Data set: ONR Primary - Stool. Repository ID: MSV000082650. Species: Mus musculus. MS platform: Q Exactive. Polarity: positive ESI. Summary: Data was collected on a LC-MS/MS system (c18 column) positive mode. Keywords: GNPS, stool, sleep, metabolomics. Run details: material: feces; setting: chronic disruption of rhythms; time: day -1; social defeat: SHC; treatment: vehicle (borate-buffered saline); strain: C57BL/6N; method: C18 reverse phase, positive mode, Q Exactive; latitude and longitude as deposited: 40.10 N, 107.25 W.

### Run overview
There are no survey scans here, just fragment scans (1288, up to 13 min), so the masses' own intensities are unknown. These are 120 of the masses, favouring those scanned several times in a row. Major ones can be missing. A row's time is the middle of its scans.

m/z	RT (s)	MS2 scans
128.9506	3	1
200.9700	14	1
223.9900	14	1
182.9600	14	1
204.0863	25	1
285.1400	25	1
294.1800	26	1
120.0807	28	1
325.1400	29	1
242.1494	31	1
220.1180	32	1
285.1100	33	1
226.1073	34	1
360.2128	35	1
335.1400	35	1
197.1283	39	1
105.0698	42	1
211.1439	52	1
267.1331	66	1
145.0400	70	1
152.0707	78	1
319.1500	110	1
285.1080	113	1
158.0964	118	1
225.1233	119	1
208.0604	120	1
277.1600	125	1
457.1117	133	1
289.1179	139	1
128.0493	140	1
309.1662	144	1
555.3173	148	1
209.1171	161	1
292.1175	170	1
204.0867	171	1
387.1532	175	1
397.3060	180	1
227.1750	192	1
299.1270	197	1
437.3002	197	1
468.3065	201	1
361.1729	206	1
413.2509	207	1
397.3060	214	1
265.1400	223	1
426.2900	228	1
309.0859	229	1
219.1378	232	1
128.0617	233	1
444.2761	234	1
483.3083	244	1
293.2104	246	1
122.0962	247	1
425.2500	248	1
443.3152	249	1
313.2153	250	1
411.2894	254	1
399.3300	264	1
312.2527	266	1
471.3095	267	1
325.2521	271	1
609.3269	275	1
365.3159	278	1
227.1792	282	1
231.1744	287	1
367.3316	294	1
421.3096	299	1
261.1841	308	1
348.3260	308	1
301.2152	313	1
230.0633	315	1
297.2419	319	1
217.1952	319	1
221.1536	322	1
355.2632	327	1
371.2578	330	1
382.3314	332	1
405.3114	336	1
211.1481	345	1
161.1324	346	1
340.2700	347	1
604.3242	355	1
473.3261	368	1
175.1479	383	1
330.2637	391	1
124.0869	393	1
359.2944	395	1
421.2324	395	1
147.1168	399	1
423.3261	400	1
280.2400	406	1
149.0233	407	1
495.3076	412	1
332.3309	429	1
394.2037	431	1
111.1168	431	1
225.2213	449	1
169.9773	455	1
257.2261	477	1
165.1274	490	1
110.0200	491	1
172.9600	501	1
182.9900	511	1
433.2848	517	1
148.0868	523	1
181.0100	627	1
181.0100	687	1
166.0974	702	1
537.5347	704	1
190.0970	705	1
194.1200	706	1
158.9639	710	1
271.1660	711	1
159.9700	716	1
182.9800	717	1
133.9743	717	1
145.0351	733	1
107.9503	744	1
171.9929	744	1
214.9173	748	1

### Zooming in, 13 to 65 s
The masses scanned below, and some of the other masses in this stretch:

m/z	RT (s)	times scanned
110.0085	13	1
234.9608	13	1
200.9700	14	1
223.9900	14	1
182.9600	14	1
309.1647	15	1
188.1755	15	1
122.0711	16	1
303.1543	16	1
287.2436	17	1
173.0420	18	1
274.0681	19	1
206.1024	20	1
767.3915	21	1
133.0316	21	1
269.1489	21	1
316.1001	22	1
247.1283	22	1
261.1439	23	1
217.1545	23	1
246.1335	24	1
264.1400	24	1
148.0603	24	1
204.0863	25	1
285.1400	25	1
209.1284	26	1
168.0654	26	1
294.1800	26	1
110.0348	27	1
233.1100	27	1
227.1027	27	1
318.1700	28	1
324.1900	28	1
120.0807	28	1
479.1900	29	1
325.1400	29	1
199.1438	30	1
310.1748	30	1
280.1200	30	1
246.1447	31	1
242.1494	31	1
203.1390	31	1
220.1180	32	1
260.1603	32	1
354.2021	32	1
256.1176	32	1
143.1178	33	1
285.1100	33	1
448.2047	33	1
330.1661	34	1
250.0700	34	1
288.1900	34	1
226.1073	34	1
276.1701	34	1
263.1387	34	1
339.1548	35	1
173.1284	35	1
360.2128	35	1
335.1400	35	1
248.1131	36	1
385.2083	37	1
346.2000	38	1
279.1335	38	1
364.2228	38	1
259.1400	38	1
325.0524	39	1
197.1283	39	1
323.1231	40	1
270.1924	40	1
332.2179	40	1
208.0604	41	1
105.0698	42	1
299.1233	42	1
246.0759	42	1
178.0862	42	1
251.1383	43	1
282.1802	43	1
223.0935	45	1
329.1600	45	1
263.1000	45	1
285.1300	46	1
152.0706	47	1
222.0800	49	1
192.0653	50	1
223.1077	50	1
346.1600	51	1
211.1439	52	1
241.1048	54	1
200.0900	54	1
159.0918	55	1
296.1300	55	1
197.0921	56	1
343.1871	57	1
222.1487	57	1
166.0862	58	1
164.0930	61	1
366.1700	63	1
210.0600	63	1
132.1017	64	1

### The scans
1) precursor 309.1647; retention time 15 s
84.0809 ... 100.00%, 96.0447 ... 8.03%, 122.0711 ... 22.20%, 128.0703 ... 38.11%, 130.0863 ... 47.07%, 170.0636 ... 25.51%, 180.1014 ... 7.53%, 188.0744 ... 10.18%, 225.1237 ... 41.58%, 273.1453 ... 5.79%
[M+H]+ of C12H24N2O7; best candidate, uncertain: fructosyl-lysine, NC(CCCCNCC(=O)C(O)C(O)C(O)CO)C(=O)O. Confidence 0.66. Likely class: Carboxylic acids and derivatives.
Ranked candidates for C12H24N2O7 [M+H]+:
- 66% fructosyl-lysine, NC(CCCCNCC(=O)C(O)C(O)C(O)CO)C(=O)O
- 34% something else
Peaks:
- 84.0809: C5H10N+
- 96.0447: C5H6NO+
- 128.0703: C6H10NO2+ loss of C6H15NO5
- 130.0863: C6H12NO2+ loss of C6H13NO5
- 180.1014: C10H14NO2+
- 225.1237: C11H17N2O3+
- 273.1453: C12H21N2O5+ loss of 2 H2O

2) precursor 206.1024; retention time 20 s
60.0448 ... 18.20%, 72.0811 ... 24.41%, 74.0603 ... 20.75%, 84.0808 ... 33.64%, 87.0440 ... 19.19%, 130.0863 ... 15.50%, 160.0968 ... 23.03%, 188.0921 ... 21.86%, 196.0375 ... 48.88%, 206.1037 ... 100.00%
Ion C8H16NO5+, likely [M+H]+ of C8H15NO5; structure open. Confidence 0.87.
Peaks:
- 60.0448: C2H6NO+ loss of C6H10O4
- 72.0811: C4H10N+ loss of C4H6O5
- 74.0603: C3H8NO+ loss of C5H8O4
- 84.0808: C5H10N+ loss of C3H6O5
- 87.0440: C4H7O2+ loss of C4H9NO3
- 130.0863: C6H12NO2+ loss of C2H4O3
- 160.0968: C7H14NO3+ loss of CH2O2
- 188.0921: C8H14NO4+ loss of H2O
- 206.1037: C8H16NO5+ (precursor)

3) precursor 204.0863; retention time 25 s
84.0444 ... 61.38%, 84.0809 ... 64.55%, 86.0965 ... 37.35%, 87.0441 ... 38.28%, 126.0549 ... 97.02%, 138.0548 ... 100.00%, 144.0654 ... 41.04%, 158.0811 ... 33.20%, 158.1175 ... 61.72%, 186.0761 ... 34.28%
Composition C8H14NO5+; not identified further. Confidence 0.99.
Peaks:
- 84.0444: C4H6NO+ loss of C4H8O4
- 84.0809: C5H10N+ loss of C3H4O5
- 86.0965: C5H12N+ loss of C3H2O5
- 87.0441: C4H7O2+ loss of C4H7NO3
- 126.0549: C6H8NO2+ loss of C2H6O3
- 138.0548: C7H8NO2+
- 144.0654: C6H10NO3+ loss of C2H4O2
- 158.0811: C7H12NO3+ loss of CH2O2
- 186.0761: C8H12NO4+ loss of H2O

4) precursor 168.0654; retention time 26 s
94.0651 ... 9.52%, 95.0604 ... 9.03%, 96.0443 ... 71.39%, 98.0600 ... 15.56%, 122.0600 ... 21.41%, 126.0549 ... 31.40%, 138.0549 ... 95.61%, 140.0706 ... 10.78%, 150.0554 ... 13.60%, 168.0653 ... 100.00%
Composition C8H10NO3+; not identified further. Confidence 1.00.
Peaks:
- 94.0651: C6H8N+ loss of C2H2O3
- 96.0443: C5H6NO+ loss of C3H4O2
- 98.0600: C5H8NO+ loss of C3H2O2
- 122.0600: C7H8NO+ loss of CH2O2
- 126.0549: C6H8NO2+ loss of C2H2O
- 138.0549: C7H8NO2+ loss of CH2O
- 140.0706: C7H10NO2+ loss of CO
- 150.0554: C8H8NO2+ loss of H2O
- 168.0653: C8H10NO3+ (precursor)

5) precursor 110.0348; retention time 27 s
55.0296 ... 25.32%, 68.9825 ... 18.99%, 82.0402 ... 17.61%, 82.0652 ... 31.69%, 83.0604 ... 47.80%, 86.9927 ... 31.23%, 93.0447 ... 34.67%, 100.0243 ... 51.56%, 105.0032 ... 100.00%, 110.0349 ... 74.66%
Composition C4H4N3O+; not identified further. May be an in-source fragment.

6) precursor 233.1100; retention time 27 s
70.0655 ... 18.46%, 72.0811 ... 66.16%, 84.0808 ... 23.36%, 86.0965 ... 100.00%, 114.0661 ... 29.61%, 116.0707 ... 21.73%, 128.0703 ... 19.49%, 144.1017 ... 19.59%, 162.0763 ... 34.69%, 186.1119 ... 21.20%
Fragments with one fitting formula: 72.0811 C4H10N+, 70.0655 C4H8N+. Often a marker: 70.0655 (proline immonium); isomers are possible. No formula scored well. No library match.

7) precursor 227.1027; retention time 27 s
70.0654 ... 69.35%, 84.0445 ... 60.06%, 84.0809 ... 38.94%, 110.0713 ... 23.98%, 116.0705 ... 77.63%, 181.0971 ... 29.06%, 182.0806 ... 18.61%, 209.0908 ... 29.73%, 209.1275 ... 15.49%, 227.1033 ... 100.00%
Composition C10H15N2O4+; not identified further. Confidence 1.00. Likely class: Carboxylic acids and derivatives.
Peaks:
- 70.0654: C4H8N+ loss of C6H7NO4
- 84.0445: C4H6NO+ loss of C6H9NO3
- 84.0809: C5H10N+ loss of C5H5NO4
- 116.0705: C5H10NO2+ loss of C5H5NO2
- 181.0971: C9H13N2O2+ loss of CH2O2
- 182.0806: C9H12NO3+ loss of CH3NO
- 227.1033: C10H15N2O4+ (precursor)

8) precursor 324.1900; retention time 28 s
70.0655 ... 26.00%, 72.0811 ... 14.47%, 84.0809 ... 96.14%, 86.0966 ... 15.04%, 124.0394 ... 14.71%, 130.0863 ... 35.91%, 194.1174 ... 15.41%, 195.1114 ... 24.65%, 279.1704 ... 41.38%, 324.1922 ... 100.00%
Fragments with one fitting formula: 130.0863 C6H12NO2+, 124.0394 C6H6NO2+, 86.0966 C5H12N+, 84.0809 C5H10N+, 72.0811 C4H10N+, 70.0655 C4H8N+. Often a marker: 86.0966 (leucine or isoleucine immonium), 84.0809 (lysine or pipecolate immonium), 70.0655 (proline immonium); isomers are possible. No formula scored well. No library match.

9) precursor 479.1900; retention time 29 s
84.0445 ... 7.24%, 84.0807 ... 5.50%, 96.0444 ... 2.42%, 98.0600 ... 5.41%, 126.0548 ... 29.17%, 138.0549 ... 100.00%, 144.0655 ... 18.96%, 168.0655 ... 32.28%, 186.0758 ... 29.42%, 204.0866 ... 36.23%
Fragments with one fitting formula: 168.0655 C8H10NO3+, 144.0655 C6H10NO3+, 138.0549 C7H8NO2+, 126.0548 C6H8NO2+, 98.0600 C5H8NO+, 84.0807 C5H10N+, 84.0445 C4H6NO+. No formula scored well. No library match.

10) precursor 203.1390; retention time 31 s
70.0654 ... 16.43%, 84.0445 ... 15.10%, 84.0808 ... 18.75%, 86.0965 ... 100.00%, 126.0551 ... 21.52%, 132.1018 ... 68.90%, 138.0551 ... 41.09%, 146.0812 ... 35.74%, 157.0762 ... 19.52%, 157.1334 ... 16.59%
Ion C9H19N2O3+, likely [M+H]+ of C9H18N2O3; structure open. Confidence 0.94. Likely class: Carboxylic acids and derivatives.
Peaks:
- 70.0654: C4H8N+ loss of C5H11NO3
- 84.0445: C4H6NO+ loss of C5H13NO2
- 84.0808: C5H10N+ loss of C4H9NO3
- 86.0965: C5H12N+ loss of C4H7NO3
- 126.0551: C6H8NO2+
- 132.1018: C6H14NO2+ loss of C3H5NO
- 146.0812: C6H12NO3+ loss of C3H7N
- 157.1334: C8H17N2O+ loss of CH2O2

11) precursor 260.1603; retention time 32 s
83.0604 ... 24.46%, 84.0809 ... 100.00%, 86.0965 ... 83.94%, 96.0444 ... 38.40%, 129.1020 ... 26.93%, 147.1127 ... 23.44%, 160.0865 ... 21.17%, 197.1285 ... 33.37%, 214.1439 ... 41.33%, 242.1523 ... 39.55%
Ion C11H22N3O4+, likely [M+H]+ of C11H21N3O4; structure open. Confidence 0.97. Likely class: Carboxylic acids and derivatives.
Peaks:
- 83.0604: C4H7N2+ loss of C7H15NO4
- 84.0809: C5H10N+ loss of C6H12N2O4
- 86.0965: C5H12N+ loss of C6H10N2O4
- 96.0444: C5H6NO+ loss of C6H16N2O3
- 129.1020: C6H13N2O+ loss of C5H9NO3
- 147.1127: C6H15N2O2+ loss of C5H7NO2
- 160.0865: C9H10N3+
- 197.1285: C10H17N2O2+ loss of CH5NO2

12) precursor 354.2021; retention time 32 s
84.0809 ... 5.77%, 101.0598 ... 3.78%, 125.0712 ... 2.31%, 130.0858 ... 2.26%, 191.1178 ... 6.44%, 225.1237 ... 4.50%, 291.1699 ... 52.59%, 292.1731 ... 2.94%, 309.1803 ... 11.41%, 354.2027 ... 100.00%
Ion formula probably C17H28N3O5+. Confidence 0.64.
Peaks:
- 84.0809: C5H10N+
- 101.0598: C5H9O2+
- 125.0712: C6H9N2O+
- 130.0858: C6H12NO2+
- 191.1178: C11H15N2O+ loss of C6H13NO4
- 225.1237: C11H17N2O3+ loss of C6H11NO2
- 291.1699: C16H23N2O3+ loss of CH5NO2
- 309.1803: C16H25N2O4+ loss of CH3NO
- 354.2027: C17H28N3O5+ (precursor)

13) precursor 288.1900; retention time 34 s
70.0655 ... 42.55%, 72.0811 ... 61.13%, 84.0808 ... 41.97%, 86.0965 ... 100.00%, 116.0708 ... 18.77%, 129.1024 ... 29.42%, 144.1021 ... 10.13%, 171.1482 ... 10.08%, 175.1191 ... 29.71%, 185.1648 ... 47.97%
Fragments with one fitting formula: 144.1021 C7H14NO2+, 129.1024 C6H13N2O+, 116.0708 C5H10NO2+, 86.0965 C5H12N+, 84.0808 C5H10N+, 72.0811 C4H10N+, 70.0655 C4H8N+. Often a marker: 86.0965 (leucine or isoleucine immonium), 84.0808 (lysine or pipecolate immonium), 70.0655 (proline immonium); isomers are possible. No formula scored well. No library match.

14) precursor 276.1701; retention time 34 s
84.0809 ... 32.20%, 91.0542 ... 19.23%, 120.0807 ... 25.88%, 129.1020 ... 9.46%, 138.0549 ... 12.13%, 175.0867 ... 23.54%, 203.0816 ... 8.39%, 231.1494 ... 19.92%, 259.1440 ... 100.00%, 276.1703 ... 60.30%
Composition C15H22N3O2+; not identified further. Confidence 1.00. Likely class: Carboxylic acids and derivatives.
Ranked candidates for C15H21N3O2 [M+H]+:
- 41% 3-(4-aminobutyl)-6-benzylpiperazine-2,5-dione, NCCCCC1NC(=O)C(Cc2ccccc2)NC1=O
- 59% something else
Peaks:
- 84.0809: C5H10N+ loss of C10H12N2O2
- 91.0542: C7H7+ loss of C8H15N3O2
- 120.0807: C8H10N+ loss of C7H12N2O2
- 129.1020: C6H13N2O+ loss of C9H9NO
- 138.0549: C7H8NO2+ loss of C8H14N2
- 175.0867: C10H11N2O+ loss of C5H11NO
- 203.0816: C11H11N2O2+ loss of C4H11N
- 231.1494: C14H19N2O+ loss of CH3NO
- 259.1440: C15H19N2O2+ loss of NH3
- 276.1703: C15H22N3O2+ (precursor)

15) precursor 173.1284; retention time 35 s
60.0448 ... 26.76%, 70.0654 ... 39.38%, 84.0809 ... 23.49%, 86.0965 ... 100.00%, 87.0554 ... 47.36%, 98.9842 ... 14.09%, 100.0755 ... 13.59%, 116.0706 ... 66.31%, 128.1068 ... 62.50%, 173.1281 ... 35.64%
Composition C8H17N2O2+; not identified further. Confidence 0.99. Likely class: Carboxylic acids and derivatives.
Peaks:
- 60.0448: C2H6NO+ loss of C6H11NO
- 70.0654: C4H8N+ loss of C4H9NO2
- 84.0809: C5H10N+ loss of C3H7NO2
- 86.0965: C5H12N+ loss of C3H5NO2
- 87.0554: C3H7N2O+ loss of C5H10O
- 100.0755: C5H10NO+ loss of C3H7NO
- 116.0706: C5H10NO2+ loss of C3H7N
- 128.1068: C7H14NO+ loss of CH3NO
- 173.1281: C8H17N2O2+ (precursor)

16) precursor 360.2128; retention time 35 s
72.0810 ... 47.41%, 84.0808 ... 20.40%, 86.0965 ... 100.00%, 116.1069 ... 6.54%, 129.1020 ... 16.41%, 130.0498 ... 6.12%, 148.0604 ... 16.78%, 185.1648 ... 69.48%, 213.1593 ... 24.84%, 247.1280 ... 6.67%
Ion C16H30N3O6+, likely [M+H]+ of C16H29N3O6; structure open. Confidence 0.97. Likely class: Polypeptides.
Ranked candidates for C16H29N3O6 [M+H]+:
- 48% Ile-Val-Glu, CCC(C)C(N)C(=O)NC(C(=O)NC(CCC(=O)O)C(=O)O)C(C)C
- 6% Leu-Val-Glu, CC(C)CC(N)C(=O)NC(C(=O)NC(CCC(=O)O)C(=O)O)C(C)C
- 4% Val-Ile-Glu, CCC(C)C(NC(=O)C(N)C(C)C)C(=O)NC(CCC(=O)O)C(=O)O
- 42% something else
Peaks:
- 72.0810: C4H10N+
- 84.0808: C5H10N+
- 86.0965: C5H12N+
- 116.1069: C6H14NO+
- 129.1020: C6H13N2O+
- 130.0498: C5H8NO3+
- 148.0604: C5H10NO4+
- 185.1648: C10H21N2O+ loss of C6H9NO5
- 213.1593: C11H21N2O2+ loss of C5H9NO4
- 247.1280: C10H19N2O5+ loss of C6H11NO

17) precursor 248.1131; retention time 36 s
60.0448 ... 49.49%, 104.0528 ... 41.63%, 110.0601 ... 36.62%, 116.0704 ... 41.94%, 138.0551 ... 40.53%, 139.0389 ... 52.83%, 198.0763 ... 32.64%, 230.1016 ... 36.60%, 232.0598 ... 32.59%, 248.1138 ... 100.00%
Ion formula probably C10H18NO6+. Confidence 0.82.
Peaks:
- 60.0448: C2H6NO+ loss of C8H12O5
- 110.0601: C6H8NO+ loss of C4H10O5
- 116.0704: C5H10NO2+ loss of C5H8O4
- 138.0551: C7H8NO2+
- 139.0389: C7H7O3+
- 198.0763: C9H12NO4+
- 230.1016: C10H16NO5+ loss of H2O
- 248.1138: C10H18NO6+ (precursor)

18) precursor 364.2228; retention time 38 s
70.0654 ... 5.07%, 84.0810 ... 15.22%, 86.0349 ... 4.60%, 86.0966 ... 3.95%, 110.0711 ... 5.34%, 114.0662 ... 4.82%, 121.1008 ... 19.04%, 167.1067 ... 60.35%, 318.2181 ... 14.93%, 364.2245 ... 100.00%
Ion formula probably C19H30N3O4+. Confidence 0.63.
Peaks:
- 70.0654: C4H8N+
- 84.0810: C5H10N+
- 86.0966: C5H12N+
- 110.0711: C5H8N3+
- 114.0662: C4H8N3O+
- 121.1008: C9H13+
- 167.1067: C10H15O2+ loss of C9H15N3O2
- 318.2181: C18H28N3O2+ loss of CH2O2
- 364.2245: C19H30N3O4+ (precursor)

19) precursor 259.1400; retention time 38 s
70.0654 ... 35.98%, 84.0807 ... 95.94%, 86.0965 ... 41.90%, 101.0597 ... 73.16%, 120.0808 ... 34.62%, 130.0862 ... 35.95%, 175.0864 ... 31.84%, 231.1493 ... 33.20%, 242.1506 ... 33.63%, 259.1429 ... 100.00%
Fragments with one fitting formula: 130.0862 C6H12NO2+, 120.0808 C8H10N+, 101.0597 C5H9O2+, 86.0965 C5H12N+, 84.0807 C5H10N+, 70.0654 C4H8N+. Often a marker: 120.0808 (phenylalanine immonium), 86.0965 (leucine or isoleucine immonium), 84.0807 (lysine or pipecolate immonium); isomers are possible. Tentative formulas, best first: C10H19N4O4+ 0.34. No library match.

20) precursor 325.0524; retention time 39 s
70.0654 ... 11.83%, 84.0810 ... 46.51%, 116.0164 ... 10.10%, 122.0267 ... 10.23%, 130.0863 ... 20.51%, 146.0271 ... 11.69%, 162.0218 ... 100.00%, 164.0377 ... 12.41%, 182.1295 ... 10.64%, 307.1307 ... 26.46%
Likely N,N'-Diacetyl-L-cystine, CC(=O)NC(CSSCC(NC(C)=O)C(=O)O)C(=O)O (C10H16N2O6S2, [M+H]+). Confidence 0.77. Likely class: Carboxylic acids and derivatives.
Ranked candidates for C10H16N2O6S2 [M+H]+:
- 77% N,N'-Diacetyl-L-cystine, CC(=O)NC(CSSCC(NC(C)=O)C(=O)O)C(=O)O
- 6% CC(=O)NC(CSSCC(NC(C)=O)C(=O)O)OC=O
- 3% CC(=O)N(C(C)=O)C(CSSCC(N)C(=O)O)C(=O)O
- 14% something else
Peaks:
- 70.0654: C4H8N+
- 84.0810: C5H10N+
- 116.0164: C4H6NOS+
- 122.0267: C3H8NO2S+
- 130.0863: C6H12NO2+ loss of C4H5NO4S2
- 146.0271: C5H8NO2S+ loss of C5H9NO4S
- 162.0218: C5H8NO3S+ (*SCC(NC(C)=O)C(=O)O)
- 164.0377: C5H10NO3S+ (*SCC(NC(C)=O)C(=O)O)

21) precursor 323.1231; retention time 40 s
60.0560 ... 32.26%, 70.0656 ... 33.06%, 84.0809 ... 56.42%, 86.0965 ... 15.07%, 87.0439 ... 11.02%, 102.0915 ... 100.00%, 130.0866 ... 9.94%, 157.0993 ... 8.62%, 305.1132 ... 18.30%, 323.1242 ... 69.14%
Ion C15H19N2O6+; neutral C15H18N2O6, RDBE 8; structure open.
Peaks:
- 70.0656: C4H8N+
- 84.0809: C5H10N+
- 86.0965: C5H12N+
- 87.0439: C4H7O2+
- 102.0915: C5H12NO+
- 130.0866: C6H12NO2+ loss of C9H7NO4
- 305.1132: C15H17N2O5+ loss of H2O
- 323.1242: C15H19N2O6+ (precursor)

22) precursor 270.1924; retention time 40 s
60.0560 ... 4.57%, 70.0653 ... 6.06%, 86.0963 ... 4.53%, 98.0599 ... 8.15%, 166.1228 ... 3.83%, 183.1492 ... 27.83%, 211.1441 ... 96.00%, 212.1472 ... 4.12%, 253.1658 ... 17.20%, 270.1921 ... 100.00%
Ion C12H24N5O2+, likely [M+H]+ of C12H23N5O2; structure open. Confidence 0.98. Likely class: Carboxylic acids and derivatives.
Ranked candidates for C12H23N5O2 [M+H]+:
- 44% cyclo(L-Leu-Arg), CC(C)CC1NC(=O)C(CCCNC(=N)N)NC1=O
- 7% CCC(C)C1NC(=O)C(CCCNC(=N)N)NC1=O (in silico)
- 49% something else
Peaks:
- 70.0653: C4H8N+
- 86.0963: C5H12N+ loss of C7H12N4O2
- 98.0599: C5H8NO+ loss of C7H16N4O
- 183.1492: C10H19N2O+ loss of C2H5N3O
- 211.1441: C11H19N2O2+ loss of CH5N3
- 253.1658: C12H21N4O2+ loss of NH3
- 270.1921: C12H24N5O2+ (precursor)

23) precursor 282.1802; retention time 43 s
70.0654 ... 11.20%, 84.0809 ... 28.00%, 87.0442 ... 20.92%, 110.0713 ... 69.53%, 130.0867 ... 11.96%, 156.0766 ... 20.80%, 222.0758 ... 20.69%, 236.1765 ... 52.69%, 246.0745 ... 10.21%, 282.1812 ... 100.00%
[M+H]+ of C14H23N3O3; probably 3-(1H-imidazol-5-yl)-2-(octanoylamino)propanoic acid, CCCCCCCC(=O)NC(Cc1cnc[nH]1)C(=O)O or a near isomer. Confidence 0.74. Likely class: Carboxylic acids and derivatives.
Ranked candidates for C14H23N3O3 [M+H]+:
- 14% 3-(1H-imidazol-5-yl)-2-(octanoylamino)propanoic acid, CCCCCCCC(=O)NC(Cc1cnc[nH]1)C(=O)O
- 4% CCC(CC)CCC(=O)NC(Cc1cnc[nH]1)C(=O)O (in silico)
- 82% something else
Peaks:
- 70.0654: C4H8N+
- 84.0809: C5H10N+ loss of C9H14N2O3
- 87.0442: C4H7O2+ loss of C10H17N3O
- 110.0713: C5H8N3+ loss of C9H16O3
- 130.0867: C6H12NO2+ loss of C8H12N2O
- 156.0766: C6H10N3O2+ loss of C8H14O
- 236.1765: C13H22N3O+ loss of CH2O2
- 282.1812: C14H24N3O3+ (precursor)

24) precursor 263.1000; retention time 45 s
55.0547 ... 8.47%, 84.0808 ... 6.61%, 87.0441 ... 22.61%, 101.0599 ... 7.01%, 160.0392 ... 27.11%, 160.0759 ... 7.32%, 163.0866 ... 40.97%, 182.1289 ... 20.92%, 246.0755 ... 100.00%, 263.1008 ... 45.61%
Ion formula probably C13H15N2O4+. Confidence 0.71.
Peaks:
- 55.0547: C4H7+
- 84.0808: C5H10N+ loss of C8H5NO4
- 87.0441: C4H7O2+ loss of C9H8N2O2
- 101.0599: C5H9O2+ loss of C8H6N2O2
- 160.0392: C9H6NO2+ loss of C4H9NO2
- 160.0759: C10H10NO+ loss of C3H5NO3
- 163.0866: C9H11N2O+ loss of C4H4O3
- 246.0755: C13H12NO4+ loss of NH3
- 263.1008: C13H15N2O4+ (precursor)

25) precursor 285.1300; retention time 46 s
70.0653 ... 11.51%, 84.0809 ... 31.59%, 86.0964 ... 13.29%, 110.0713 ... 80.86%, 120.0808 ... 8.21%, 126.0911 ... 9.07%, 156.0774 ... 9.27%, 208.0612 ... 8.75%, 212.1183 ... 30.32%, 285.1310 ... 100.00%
Fragments with one fitting formula: 126.0911 C7H12NO+, 110.0713 C5H8N3+, 84.0809 C5H10N+, 70.0653 C4H8N+. Often a marker: 110.0713 (histidine immonium), 84.0809 (lysine or pipecolate immonium); isomers are possible. No formula scored well. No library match.

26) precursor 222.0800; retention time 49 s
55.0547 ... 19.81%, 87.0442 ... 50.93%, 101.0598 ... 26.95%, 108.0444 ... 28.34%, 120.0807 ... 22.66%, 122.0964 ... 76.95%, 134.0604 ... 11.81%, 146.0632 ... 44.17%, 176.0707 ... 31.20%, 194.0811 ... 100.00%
Fragments with one fitting formula: 120.0807 C8H10N+, 101.0598 C5H9O2+, 87.0442 C4H7O2+, 55.0547 C4H7+. Often a marker: 120.0807 (phenylalanine immonium); isomers are possible. No formula scored well. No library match.

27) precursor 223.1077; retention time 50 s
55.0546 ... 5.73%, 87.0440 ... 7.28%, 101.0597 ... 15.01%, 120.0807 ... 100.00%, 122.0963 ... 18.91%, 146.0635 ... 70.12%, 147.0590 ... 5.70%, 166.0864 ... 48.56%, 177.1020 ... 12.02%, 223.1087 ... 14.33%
[M+H]+ of C11H14N2O3: Glycyl-phenylalanine, NCC(=O)NC(Cc1ccccc1)C(=O)O, or an isomer much like it. Confidence 0.91. Likely class: Carboxylic acids and derivatives.
Peaks:
- 55.0546: C4H7+ loss of C7H8N2O3
- 87.0440: C4H7O2+ loss of C7H8N2O
- 101.0597: C5H9O2+ loss of C6H6N2O
- 120.0807: C8H10N+ loss of C3H5NO3
- 122.0963: C8H12N+ loss of C3H3NO3
- 166.0864: C9H12NO2+ loss of C2H3NO
- 177.1020: C10H13N2O+ loss of CH2O2
- 223.1087: C11H15N2O3+ (precursor)

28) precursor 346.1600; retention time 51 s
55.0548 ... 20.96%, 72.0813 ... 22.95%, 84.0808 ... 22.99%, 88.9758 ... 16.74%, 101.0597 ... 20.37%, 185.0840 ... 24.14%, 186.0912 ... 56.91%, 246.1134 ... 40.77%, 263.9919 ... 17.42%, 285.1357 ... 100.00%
Fragments with one fitting formula: 101.0597 C5H9O2+, 84.0808 C5H10N+, 72.0813 C4H10N+, 55.0548 C4H7+. Often a marker: 84.0808 (lysine or pipecolate immonium); isomers are possible. No formula scored well. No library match.

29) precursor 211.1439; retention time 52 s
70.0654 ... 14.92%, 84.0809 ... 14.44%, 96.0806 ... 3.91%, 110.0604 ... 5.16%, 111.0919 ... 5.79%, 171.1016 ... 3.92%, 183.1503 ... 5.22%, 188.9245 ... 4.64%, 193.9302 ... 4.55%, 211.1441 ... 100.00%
Composition C11H19N2O2+; not identified further. Confidence 0.99.
Peaks:
- 70.0654: C4H8N+ loss of C7H11NO2
- 84.0809: C5H10N+ loss of C6H9NO2
- 96.0806: C6H10N+ loss of C5H9NO2
- 110.0604: C6H8NO+ loss of C5H11NO
- 111.0919: C6H11N2+ loss of C5H8O2
- 211.1441: C11H19N2O2+ (precursor)

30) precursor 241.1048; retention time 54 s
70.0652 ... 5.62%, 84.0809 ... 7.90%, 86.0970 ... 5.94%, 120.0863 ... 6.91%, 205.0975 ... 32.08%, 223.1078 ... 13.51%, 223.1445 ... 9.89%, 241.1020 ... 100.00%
Fragments with one fitting formula: 86.0970 C5H12N+, 84.0809 C5H10N+, 70.0652 C4H8N+. Often a marker: 86.0970 (leucine or isoleucine immonium), 84.0809 (lysine or pipecolate immonium), 70.0652 (proline immonium); isomers are possible. No formula scored well. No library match.

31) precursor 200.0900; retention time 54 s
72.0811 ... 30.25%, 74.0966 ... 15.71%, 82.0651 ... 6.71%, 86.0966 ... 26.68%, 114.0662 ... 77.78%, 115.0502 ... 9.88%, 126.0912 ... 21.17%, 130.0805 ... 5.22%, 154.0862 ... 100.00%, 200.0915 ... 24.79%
Fragments with one fitting formula: 154.0862 C8H12NO2+, 126.0912 C7H12NO+, 86.0966 C5H12N+, 82.0651 C5H8N+, 74.0966 C4H12N+, 72.0811 C4H10N+. Often a marker: 86.0966 (leucine or isoleucine immonium); isomers are possible. No formula scored well. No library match.

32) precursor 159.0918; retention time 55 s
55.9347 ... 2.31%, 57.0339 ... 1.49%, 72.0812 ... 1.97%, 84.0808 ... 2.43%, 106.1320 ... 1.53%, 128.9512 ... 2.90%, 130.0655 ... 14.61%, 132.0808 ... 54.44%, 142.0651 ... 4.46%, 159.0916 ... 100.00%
Ion C10H11N2+, likely [M+H]+ of C10H10N2; structure open. Confidence 0.80.
Ranked candidates for C10H10N2 [M+H]+:
- 15% 1,2,3,4-tetrahydropyrrolo[2,3-b]indole, c1ccc2c3c([nH]c2c1)NCC3
- 85% something else
Peaks:
- 130.0655: C9H8N+ loss of CH3N
- 132.0808: C9H10N+ loss of HCN
- 142.0651: C10H8N+ loss of NH3
- 159.0916: C10H11N2+ (precursor)

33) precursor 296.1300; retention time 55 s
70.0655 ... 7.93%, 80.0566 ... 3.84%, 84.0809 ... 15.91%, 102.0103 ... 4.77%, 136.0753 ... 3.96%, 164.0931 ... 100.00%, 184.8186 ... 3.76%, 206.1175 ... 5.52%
Fragments with one fitting formula: 164.0931 C7H10N5+, 84.0809 C5H10N+, 70.0655 C4H8N+. Often a marker: 84.0809 (lysine or pipecolate immonium); isomers are possible. No formula scored well. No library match.

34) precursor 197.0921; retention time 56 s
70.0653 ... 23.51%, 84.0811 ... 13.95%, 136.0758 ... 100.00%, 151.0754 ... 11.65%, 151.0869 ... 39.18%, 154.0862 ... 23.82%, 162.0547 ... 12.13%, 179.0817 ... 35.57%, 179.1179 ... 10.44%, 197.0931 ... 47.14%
Composition C9H13N2O3+; not identified further. Confidence 1.00.
Peaks:
- 70.0653: C4H8N+ loss of C5H5NO3
- 84.0811: C5H10N+ loss of C4H3NO3
- 136.0758: C8H10NO+ loss of CH3NO2
- 151.0869: C8H11N2O+ loss of CH2O2
- 154.0862: C8H12NO2+ loss of HNCO
- 162.0547: C9H8NO2+ loss of H2O + NH3
- 179.0817: C9H11N2O2+ loss of H2O
- 197.0931: C9H13N2O3+ (precursor)

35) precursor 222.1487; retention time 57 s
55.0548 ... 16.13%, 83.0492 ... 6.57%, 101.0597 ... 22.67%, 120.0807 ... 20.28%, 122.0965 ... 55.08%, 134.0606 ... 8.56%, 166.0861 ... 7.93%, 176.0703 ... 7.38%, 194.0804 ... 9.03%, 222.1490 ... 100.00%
Composition C13H20NO2+; not identified further. Confidence 1.00.
Peaks:
- 55.0548: C4H7+ loss of C9H13NO2
- 83.0492: C5H7O+ loss of C8H13NO
- 101.0597: C5H9O2+ loss of C8H11N
- 120.0807: C8H10N+ loss of C5H10O2
- 122.0965: C8H12N+ loss of C5H8O2
- 134.0606: C8H8NO+ loss of C5H12O
- 166.0861: C9H12NO2+ loss of C4H8
- 222.1490: C13H20NO2+ (precursor)

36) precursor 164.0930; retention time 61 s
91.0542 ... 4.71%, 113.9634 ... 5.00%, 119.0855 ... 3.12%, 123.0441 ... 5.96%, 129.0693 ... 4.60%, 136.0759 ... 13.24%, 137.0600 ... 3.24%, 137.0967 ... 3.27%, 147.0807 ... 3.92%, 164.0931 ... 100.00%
Fragments with one fitting formula: 136.0759 C8H10NO+, 119.0855 C9H11+, 91.0542 C7H7+. Often a marker: 136.0759 (tyrosine immonium), 91.0542 (benzyl or tropylium); isomers are possible. No formula scored well. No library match.

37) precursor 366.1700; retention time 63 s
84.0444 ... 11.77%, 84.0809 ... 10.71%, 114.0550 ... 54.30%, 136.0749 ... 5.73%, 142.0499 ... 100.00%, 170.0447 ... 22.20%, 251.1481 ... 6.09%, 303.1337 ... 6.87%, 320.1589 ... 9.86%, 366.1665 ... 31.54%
Fragments with one fitting formula: 142.0499 C6H8NO3+, 114.0550 C5H8NO2+, 84.0809 C5H10N+, 84.0444 C4H6NO+. No formula scored well. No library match.

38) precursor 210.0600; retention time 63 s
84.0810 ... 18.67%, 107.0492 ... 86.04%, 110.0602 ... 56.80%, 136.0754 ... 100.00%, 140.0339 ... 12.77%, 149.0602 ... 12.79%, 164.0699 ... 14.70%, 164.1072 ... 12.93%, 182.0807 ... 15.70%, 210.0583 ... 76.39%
Fragments with one fitting formula: 136.0754 C8H10NO+, 110.0602 C6H8NO+, 107.0492 C7H7O+, 84.0810 C5H10N+. Often a marker: 136.0754 (tyrosine immonium), 84.0810 (lysine or pipecolate immonium); isomers are possible. No formula scored well. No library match.

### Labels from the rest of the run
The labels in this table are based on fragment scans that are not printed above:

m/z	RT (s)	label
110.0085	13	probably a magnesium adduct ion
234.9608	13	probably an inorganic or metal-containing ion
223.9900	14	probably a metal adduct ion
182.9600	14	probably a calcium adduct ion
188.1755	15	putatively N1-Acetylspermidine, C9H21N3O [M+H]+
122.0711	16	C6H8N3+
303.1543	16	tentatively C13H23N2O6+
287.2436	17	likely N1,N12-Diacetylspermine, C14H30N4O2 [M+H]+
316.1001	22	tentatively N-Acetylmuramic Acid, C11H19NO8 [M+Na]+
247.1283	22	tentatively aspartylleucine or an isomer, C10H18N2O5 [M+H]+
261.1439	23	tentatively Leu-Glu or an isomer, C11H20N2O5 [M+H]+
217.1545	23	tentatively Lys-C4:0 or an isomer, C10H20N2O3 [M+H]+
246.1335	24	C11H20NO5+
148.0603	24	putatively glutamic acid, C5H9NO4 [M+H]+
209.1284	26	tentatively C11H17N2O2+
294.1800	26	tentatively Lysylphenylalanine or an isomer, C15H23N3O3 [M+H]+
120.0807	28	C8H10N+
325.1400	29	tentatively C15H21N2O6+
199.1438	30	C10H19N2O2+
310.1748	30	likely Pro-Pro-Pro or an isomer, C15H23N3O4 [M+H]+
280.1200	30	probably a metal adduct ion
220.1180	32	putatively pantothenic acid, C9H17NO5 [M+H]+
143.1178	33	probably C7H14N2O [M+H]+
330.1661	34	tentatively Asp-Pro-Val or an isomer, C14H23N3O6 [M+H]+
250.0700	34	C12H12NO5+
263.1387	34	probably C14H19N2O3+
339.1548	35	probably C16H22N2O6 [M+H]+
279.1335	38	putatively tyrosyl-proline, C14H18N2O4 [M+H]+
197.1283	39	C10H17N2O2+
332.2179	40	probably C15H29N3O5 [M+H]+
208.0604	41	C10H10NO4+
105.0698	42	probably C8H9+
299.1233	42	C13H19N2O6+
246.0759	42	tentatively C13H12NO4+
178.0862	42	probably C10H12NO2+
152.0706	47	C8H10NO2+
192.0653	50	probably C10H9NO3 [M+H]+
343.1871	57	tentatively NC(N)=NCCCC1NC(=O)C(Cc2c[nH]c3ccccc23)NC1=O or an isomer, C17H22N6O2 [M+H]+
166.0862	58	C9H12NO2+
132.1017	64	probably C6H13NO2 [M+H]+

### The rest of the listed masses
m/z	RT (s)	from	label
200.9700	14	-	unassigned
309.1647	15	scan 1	tentatively fructosyl-lysine, C12H24N2O7 [M+H]+
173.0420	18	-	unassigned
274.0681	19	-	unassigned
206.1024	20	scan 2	probably C8H15NO5 [M+H]+
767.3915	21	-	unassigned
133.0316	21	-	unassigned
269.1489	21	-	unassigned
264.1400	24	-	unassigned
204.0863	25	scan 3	C8H14NO5+
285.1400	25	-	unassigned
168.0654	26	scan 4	C8H10NO3+
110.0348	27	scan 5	probably C4H4N3O+
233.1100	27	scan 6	unassigned
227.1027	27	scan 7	C10H15N2O4+
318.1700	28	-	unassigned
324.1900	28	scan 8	unassigned
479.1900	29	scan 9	unassigned
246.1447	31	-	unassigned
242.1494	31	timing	probably [M+H-H2O]+ of the molecule that gives 260.1603 (C11H21N3O4)
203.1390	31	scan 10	probably C9H18N2O3 [M+H]+
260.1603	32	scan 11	probably C11H21N3O4 [M+H]+
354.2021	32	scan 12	tentatively C17H28N3O5+
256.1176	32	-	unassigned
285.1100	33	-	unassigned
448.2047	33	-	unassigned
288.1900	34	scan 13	unassigned
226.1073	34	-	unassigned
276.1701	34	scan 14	C15H22N3O2+
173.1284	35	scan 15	C8H17N2O2+
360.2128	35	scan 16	probably C16H29N3O6 [M+H]+
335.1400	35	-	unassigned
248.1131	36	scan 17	tentatively C10H18NO6+
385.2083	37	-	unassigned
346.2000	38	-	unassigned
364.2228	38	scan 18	tentatively C19H30N3O4+
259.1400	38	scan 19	unassigned
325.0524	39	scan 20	likely N,N'-Diacetyl-L-cystine, C10H16N2O6S2 [M+H]+
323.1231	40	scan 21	C15H19N2O6+
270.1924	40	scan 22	probably C12H23N5O2 [M+H]+
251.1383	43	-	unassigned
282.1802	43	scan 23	likely 3-(1H-imidazol-5-yl)-2-(octanoylamino)propanoic acid or an isomer, C14H23N3O3 [M+H]+
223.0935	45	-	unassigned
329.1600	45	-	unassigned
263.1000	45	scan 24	tentatively C13H15N2O4+
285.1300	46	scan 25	unassigned
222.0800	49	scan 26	unassigned
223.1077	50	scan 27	Glycyl-phenylalanine or an isomer, C11H14N2O3 [M+H]+
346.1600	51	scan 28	unassigned
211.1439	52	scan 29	C11H19N2O2+
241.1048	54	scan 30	unassigned
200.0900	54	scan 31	unassigned
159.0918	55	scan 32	probably C10H10N2 [M+H]+
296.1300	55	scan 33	unassigned
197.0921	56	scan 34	C9H13N2O3+
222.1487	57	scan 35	C13H20NO2+
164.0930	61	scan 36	unassigned
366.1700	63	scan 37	unassigned
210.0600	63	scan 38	unassigned

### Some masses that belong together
- At 32 s, 2 masses probably come from one molecule, C11H21N3O4: 260.1603 [M+H]+ and 242.1494 [M+H-H2O]+.